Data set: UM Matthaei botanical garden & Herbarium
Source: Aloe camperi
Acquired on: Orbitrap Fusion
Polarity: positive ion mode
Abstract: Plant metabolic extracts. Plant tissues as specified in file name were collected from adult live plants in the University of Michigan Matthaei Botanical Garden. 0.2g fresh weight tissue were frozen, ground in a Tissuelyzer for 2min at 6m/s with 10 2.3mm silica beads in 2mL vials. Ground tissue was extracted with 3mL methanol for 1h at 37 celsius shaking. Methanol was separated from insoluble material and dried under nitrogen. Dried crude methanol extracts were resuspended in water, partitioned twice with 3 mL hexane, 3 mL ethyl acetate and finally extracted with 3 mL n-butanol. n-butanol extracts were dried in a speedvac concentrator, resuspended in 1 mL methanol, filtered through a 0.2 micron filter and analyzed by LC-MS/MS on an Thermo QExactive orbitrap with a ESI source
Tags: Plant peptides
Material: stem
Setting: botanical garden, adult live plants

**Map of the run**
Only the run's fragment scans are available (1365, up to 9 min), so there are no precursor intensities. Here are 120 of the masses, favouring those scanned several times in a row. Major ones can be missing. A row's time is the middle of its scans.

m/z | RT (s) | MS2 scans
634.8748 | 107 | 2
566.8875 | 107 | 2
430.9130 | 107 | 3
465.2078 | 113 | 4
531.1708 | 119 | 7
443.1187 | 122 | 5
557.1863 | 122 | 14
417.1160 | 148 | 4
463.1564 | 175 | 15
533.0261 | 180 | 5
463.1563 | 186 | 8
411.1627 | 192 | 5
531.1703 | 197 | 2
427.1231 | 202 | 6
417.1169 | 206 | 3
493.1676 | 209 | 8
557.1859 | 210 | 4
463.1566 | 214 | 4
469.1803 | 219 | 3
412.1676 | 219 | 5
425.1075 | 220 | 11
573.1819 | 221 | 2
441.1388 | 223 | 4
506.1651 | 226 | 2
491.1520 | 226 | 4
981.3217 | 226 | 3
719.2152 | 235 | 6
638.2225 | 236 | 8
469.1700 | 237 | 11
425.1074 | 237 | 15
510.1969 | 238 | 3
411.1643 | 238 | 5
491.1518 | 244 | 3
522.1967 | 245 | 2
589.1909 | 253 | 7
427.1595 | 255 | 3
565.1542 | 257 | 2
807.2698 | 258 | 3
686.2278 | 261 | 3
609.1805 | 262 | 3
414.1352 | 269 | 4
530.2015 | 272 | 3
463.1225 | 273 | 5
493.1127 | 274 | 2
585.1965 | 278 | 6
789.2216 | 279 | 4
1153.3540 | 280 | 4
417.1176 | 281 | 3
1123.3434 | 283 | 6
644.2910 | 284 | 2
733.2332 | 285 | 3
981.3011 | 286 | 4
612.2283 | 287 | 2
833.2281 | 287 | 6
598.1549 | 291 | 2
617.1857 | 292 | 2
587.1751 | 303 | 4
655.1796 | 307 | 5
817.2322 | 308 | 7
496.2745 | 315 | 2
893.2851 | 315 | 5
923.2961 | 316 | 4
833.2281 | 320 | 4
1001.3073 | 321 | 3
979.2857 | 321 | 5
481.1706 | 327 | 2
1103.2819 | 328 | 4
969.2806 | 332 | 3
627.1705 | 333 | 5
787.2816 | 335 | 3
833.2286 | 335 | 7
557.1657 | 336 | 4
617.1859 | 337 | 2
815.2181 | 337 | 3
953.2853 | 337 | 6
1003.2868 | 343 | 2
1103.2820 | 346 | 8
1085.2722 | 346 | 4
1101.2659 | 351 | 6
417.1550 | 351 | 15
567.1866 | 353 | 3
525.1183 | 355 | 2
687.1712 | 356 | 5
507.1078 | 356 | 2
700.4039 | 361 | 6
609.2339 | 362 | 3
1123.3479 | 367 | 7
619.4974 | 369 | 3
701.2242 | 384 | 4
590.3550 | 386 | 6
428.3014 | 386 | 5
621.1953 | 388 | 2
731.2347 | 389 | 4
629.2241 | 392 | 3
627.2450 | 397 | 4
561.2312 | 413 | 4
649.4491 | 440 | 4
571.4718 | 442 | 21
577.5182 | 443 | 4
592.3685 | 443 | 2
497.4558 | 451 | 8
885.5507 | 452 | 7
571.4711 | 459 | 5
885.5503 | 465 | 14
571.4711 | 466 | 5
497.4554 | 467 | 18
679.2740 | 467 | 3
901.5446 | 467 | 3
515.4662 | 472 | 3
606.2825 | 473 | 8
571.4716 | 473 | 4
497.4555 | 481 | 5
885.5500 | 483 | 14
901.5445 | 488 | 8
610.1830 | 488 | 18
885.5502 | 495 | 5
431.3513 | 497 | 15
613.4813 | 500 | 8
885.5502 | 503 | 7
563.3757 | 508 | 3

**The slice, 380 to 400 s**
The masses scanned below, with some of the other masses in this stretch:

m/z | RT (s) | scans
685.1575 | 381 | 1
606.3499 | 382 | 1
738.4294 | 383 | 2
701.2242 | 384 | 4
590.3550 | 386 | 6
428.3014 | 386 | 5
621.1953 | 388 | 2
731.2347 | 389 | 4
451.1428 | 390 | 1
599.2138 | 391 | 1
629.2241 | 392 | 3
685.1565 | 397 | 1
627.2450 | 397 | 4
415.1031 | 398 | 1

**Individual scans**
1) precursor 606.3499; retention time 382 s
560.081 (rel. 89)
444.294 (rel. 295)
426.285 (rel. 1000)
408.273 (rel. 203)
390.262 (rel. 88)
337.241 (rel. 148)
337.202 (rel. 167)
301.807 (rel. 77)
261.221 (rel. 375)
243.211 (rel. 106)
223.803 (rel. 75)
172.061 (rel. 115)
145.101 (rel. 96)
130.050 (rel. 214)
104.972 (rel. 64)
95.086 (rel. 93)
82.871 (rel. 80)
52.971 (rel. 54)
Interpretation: Formula candidates: C29H52NO12+, score 0.31. Small ions: 145.101 C11H13+, 130.050 C5H8NO3+, 95.086 C7H11+.

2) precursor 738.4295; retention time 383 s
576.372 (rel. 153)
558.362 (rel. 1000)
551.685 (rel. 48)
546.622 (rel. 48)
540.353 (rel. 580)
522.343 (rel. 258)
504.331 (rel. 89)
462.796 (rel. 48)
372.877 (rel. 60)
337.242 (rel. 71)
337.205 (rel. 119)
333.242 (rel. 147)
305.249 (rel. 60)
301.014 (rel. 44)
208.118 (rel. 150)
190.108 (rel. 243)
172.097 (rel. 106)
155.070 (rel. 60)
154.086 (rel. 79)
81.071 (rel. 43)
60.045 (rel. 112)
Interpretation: Formula candidates: C35H64NO15+, score 0.10. Small ions: 154.086 C8H12NO2+, 60.045 C2H6NO+.

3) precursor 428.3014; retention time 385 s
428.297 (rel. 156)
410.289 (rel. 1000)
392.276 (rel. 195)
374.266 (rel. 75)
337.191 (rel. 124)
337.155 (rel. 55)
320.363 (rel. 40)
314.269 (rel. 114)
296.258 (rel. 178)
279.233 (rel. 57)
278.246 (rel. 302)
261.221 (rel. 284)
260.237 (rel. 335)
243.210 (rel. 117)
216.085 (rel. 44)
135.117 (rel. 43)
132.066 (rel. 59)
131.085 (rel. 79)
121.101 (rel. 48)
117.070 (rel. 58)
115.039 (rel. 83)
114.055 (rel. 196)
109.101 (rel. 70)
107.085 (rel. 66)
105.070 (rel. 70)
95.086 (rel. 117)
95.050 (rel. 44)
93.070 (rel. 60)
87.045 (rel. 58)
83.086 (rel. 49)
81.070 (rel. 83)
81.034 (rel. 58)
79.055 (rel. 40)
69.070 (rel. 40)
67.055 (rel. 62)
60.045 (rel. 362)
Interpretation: Ion formula C23H42NO6+; adduct and structure open.
Assigned peaks: 60.045 C2H6NO+; 67.055 C5H7+; 81.034 C5H5O+; 81.070 C6H9+; 83.086 C6H11+; 87.045 C4H7O2+; 93.070 C7H9+; 95.050 C6H7O+; 95.086 C7H11+; 105.070 C8H9+; 107.085 C8H11+; 109.101 C8H13+; 114.055 C5H8NO2+; 115.039 C5H7O3+; 117.070 C9H9+; 121.101 C9H13+; 131.085 C10H11+; 132.066 C5H10NO3+; 135.117 C10H15+; 260.237 C18H30N+; 261.221 C18H29O+; 279.233 C18H31O2+; 296.258 C18H34NO2+; 314.269 C18H36NO3+; 410.289 C23H40NO5+; 428.297 C23H42NO6+ precursor

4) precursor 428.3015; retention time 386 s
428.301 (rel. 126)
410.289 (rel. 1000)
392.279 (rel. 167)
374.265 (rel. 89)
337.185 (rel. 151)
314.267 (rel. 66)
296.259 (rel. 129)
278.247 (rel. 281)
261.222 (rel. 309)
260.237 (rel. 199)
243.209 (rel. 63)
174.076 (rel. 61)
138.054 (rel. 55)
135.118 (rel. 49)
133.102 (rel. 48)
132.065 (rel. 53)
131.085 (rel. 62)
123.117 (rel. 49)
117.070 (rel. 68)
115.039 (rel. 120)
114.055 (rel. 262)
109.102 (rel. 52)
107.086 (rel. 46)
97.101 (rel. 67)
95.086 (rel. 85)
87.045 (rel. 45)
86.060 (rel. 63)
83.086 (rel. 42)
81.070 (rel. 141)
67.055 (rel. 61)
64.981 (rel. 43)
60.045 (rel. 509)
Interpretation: Ion formula C23H42NO6+; adduct and structure open.
Assigned peaks: 60.045 C2H6NO+; 67.055 C5H7+; 81.070 C6H9+; 83.086 C6H11+; 86.060 C4H8NO+; 87.045 C4H7O2+; 95.086 C7H11+; 97.101 C7H13+; 107.086 C8H11+; 109.102 C8H13+; 114.055 C5H8NO2+; 115.039 C5H7O3+; 117.070 C9H9+; 123.117 C9H15+; 131.085 C10H11+; 132.065 C5H10NO3+; 133.102 C10H13+; 135.118 C10H15+; 174.076 C7H12NO4+; 260.237 C18H30N+; 261.222 C18H29O+; 278.247 C18H32NO+; 296.259 C18H34NO2+; 392.279 C23H38NO4+; 410.289 C23H40NO5+; 428.301 C23H42NO6+ precursor

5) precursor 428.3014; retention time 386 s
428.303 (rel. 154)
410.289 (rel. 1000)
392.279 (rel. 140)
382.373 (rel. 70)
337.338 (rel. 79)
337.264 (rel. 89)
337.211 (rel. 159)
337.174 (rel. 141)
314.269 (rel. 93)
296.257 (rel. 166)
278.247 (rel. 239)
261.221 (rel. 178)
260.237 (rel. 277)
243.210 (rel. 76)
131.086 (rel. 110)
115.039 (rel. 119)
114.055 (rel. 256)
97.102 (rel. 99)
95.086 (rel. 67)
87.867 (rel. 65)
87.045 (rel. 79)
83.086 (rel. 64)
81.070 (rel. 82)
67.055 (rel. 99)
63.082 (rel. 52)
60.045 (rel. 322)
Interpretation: Ion formula C23H42NO6+; adduct and structure open.
Assigned peaks: 60.045 C2H6NO+; 67.055 C5H7+; 81.070 C6H9+; 83.086 C6H11+; 87.045 C4H7O2+; 95.086 C7H11+; 97.102 C7H13+; 114.055 C5H8NO2+; 115.039 C5H7O3+; 131.086 C10H11+; 260.237 C18H30N+; 261.221 C18H29O+; 278.247 C18H32NO+; 314.269 C18H36NO3+; 392.279 C23H38NO4+; 410.289 C23H40NO5+; 428.303 C23H42NO6+ precursor

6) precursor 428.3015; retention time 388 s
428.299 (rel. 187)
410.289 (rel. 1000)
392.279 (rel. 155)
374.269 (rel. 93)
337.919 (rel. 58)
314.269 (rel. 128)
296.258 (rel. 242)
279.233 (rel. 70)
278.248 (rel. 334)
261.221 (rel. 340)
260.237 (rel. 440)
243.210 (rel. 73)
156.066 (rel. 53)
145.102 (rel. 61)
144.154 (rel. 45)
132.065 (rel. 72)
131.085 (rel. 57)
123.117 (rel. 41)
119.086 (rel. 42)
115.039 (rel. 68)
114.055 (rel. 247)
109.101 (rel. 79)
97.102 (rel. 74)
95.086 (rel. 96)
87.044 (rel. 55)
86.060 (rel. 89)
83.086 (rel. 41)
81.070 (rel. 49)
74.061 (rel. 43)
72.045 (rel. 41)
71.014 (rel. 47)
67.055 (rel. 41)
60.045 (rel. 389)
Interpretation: Ion formula C23H42NO6+; adduct and structure open.
Assigned peaks: 60.045 C2H6NO+; 67.055 C5H7+; 71.014 C3H3O2+; 72.045 C3H6NO+; 74.061 C3H8NO+; 81.070 C6H9+; 83.086 C6H11+; 86.060 C4H8NO+; 87.044 C4H7O2+; 95.086 C7H11+; 97.102 C7H13+; 109.101 C8H13+; 114.055 C5H8NO2+; 115.039 C5H7O3+; 119.086 C9H11+; 123.117 C9H15+; 131.085 C10H11+; 132.065 C5H10NO3+; 145.102 C11H13+; 156.066 C7H10NO3+; 260.237 C18H30N+; 261.221 C18H29O+; 278.248 C18H32NO+; 279.233 C18H31O2+; 296.258 C18H34NO2+; 314.269 C18H36NO3+; 374.269 C23H36NO3+; 392.279 C23H38NO4+; 410.289 C23H40NO5+; 428.299 C23H42NO6+ precursor

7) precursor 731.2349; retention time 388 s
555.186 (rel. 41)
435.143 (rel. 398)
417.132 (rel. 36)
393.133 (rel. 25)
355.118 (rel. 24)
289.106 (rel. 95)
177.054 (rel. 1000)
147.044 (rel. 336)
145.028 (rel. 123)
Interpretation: Formula candidates: C39H39O14+, score 0.55. The first would be C39H38O14 as [M+H]+. If C39H39O14+: fragments: 555.186 C29H31O11+, 435.143 C25H23O7+, 289.106 C16H17O5+, 177.054 C10H9O3+, 147.044 C9H7O2+, 145.028 C9H5O2+.

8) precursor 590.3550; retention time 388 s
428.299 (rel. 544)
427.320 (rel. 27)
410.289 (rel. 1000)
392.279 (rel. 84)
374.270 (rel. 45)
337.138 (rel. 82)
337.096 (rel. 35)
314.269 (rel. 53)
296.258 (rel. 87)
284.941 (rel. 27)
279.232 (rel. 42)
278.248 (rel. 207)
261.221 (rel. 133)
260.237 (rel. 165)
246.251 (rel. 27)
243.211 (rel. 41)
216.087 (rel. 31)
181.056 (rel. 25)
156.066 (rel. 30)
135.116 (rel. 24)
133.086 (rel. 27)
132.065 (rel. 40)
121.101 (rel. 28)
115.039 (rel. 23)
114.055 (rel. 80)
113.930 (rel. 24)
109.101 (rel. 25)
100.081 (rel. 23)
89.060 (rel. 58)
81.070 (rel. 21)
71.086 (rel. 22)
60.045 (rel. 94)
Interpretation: Ion formula probably C29H52NO11+. This scan alone may not settle the call.
Assigned peaks: 89.060 C4H9O2+; 243.211 C18H27+; 260.237 C18H30N+; 261.221 C18H29O+; 278.248 C18H32NO+; 279.232 C18H31O2+; 296.258 C18H34NO2+; 314.269 C18H36NO3+; 392.279 C23H38NO4+; 410.289 C23H40NO5+; 428.299 C23H42NO6+

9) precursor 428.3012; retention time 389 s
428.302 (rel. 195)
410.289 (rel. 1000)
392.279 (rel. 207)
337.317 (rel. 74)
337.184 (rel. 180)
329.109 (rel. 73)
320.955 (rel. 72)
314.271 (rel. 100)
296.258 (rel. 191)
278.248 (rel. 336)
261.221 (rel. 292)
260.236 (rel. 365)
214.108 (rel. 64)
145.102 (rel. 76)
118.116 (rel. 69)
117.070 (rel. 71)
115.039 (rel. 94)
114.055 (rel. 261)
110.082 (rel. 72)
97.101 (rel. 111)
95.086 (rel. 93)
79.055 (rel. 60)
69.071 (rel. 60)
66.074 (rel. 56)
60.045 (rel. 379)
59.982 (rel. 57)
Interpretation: Ion formula C23H42NO6+; adduct and structure open.
Assigned peaks: 60.045 C2H6NO+; 69.071 C5H9+; 79.055 C6H7+; 95.086 C7H11+; 97.101 C7H13+; 114.055 C5H8NO2+; 115.039 C5H7O3+; 117.070 C9H9+; 145.102 C11H13+; 214.108 C10H16NO4+; 261.221 C18H29O+; 278.248 C18H32NO+; 296.258 C18H34NO2+; 314.271 C18H36NO3+; 392.279 C23H38NO4+; 410.289 C23H40NO5+; 428.302 C23H42NO6+ precursor

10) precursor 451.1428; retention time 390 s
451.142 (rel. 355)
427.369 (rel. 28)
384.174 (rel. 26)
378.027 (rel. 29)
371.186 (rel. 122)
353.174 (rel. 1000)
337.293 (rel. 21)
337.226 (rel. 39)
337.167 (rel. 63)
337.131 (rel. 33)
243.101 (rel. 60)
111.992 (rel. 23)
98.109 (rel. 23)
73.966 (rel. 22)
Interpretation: Formula candidates: C23H23N4O4S+, score 0.11. Neutral losses: SO3 to 371.186.

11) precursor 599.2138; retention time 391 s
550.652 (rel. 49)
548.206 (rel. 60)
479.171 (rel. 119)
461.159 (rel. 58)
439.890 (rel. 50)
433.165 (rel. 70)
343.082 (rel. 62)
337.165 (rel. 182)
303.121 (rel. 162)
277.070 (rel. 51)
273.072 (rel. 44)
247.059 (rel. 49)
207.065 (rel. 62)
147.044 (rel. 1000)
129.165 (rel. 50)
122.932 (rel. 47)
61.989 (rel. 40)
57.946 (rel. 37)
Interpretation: Formula candidates: C26H40NaO12S+, score 0.13.

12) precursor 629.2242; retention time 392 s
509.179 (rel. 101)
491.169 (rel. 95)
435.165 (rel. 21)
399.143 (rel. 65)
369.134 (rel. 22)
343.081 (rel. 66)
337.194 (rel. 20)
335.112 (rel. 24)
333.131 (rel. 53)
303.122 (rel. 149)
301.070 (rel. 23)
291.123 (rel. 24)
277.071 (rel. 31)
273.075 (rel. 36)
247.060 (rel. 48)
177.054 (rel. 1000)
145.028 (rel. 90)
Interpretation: Ion formula probably C30H38NaO13+. This scan alone may not settle the call.
Assigned peaks: 145.028 C9H5O2+; 177.054 C10H9O3+; 247.060 C13H11O5+; 303.122 C17H19O5+; 333.131 C16H22NaO6+

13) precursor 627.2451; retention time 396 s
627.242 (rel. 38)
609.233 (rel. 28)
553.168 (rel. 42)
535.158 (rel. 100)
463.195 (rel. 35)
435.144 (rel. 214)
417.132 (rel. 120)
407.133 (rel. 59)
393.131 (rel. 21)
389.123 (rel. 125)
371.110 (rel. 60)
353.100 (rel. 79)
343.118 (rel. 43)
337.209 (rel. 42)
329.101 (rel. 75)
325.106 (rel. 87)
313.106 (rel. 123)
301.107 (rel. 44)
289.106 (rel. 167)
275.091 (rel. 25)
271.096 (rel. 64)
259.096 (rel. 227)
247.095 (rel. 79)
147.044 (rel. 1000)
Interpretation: Formula candidates: C34H35N4O8+, score 0.19.

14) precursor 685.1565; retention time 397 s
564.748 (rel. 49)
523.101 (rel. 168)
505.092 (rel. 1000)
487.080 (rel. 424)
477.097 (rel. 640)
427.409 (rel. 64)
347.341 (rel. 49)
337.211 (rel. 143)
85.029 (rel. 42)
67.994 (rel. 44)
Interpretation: Ion formula probably C36H29O14+.
Assigned peaks: 85.029 C4H5O2+; 477.097 C29H17O7+; 505.092 C30H17O8+; 523.101 C30H19O9+

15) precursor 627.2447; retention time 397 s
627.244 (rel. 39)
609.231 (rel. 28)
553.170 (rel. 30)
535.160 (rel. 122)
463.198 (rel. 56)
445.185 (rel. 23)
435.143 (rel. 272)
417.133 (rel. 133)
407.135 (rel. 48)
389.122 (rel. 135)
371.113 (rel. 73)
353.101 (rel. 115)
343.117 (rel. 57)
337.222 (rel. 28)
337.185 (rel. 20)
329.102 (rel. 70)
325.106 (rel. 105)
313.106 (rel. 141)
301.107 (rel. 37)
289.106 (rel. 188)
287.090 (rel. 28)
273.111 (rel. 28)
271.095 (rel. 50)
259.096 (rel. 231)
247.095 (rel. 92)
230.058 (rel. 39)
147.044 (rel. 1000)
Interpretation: Formula candidates: C34H35N4O8+, score 0.16.

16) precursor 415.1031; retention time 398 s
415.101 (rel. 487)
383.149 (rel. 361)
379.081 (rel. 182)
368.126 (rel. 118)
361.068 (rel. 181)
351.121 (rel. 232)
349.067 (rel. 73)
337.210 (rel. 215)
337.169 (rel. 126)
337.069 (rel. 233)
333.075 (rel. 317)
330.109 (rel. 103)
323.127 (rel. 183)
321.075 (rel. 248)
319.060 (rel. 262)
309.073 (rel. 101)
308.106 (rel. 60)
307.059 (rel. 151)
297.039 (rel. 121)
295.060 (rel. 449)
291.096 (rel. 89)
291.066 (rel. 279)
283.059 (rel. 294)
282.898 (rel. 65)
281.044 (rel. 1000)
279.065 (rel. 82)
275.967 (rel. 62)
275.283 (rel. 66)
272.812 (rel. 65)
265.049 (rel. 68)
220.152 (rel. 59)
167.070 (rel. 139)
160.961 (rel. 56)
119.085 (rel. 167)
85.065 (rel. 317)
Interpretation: Ion formula probably C21H19O9+.
Assigned peaks: 85.065 C5H9O+; 119.085 C9H11+; 167.070 C9H11O3+; 265.049 C16H9O4+; 279.065 C17H11O4+; 281.044 C16H9O5+; 291.066 C18H11O4+; 295.060 C17H11O5+; 297.039 C16H9O6+; 307.059 C18H11O5+; 319.060 C19H11O5+; 321.075 C19H13O5+; 330.109 C18H18O6+•; 333.075 C20H13O5+; 379.081 C21H15O7+; 415.101 C21H19O9+ precursor

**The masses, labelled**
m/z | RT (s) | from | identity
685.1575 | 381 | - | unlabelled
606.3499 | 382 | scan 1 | unlabelled
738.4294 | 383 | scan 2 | unlabelled
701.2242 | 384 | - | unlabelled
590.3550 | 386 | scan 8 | tentatively C29H52NO11+
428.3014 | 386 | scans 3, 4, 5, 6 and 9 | C23H42NO6+
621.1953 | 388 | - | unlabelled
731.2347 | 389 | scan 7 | unlabelled
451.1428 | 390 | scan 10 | unlabelled
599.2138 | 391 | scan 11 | unlabelled
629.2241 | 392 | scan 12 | tentatively C30H38NaO13+
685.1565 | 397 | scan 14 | tentatively C36H29O14+
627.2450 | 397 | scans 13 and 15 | unlabelled
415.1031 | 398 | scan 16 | tentatively C21H19O9+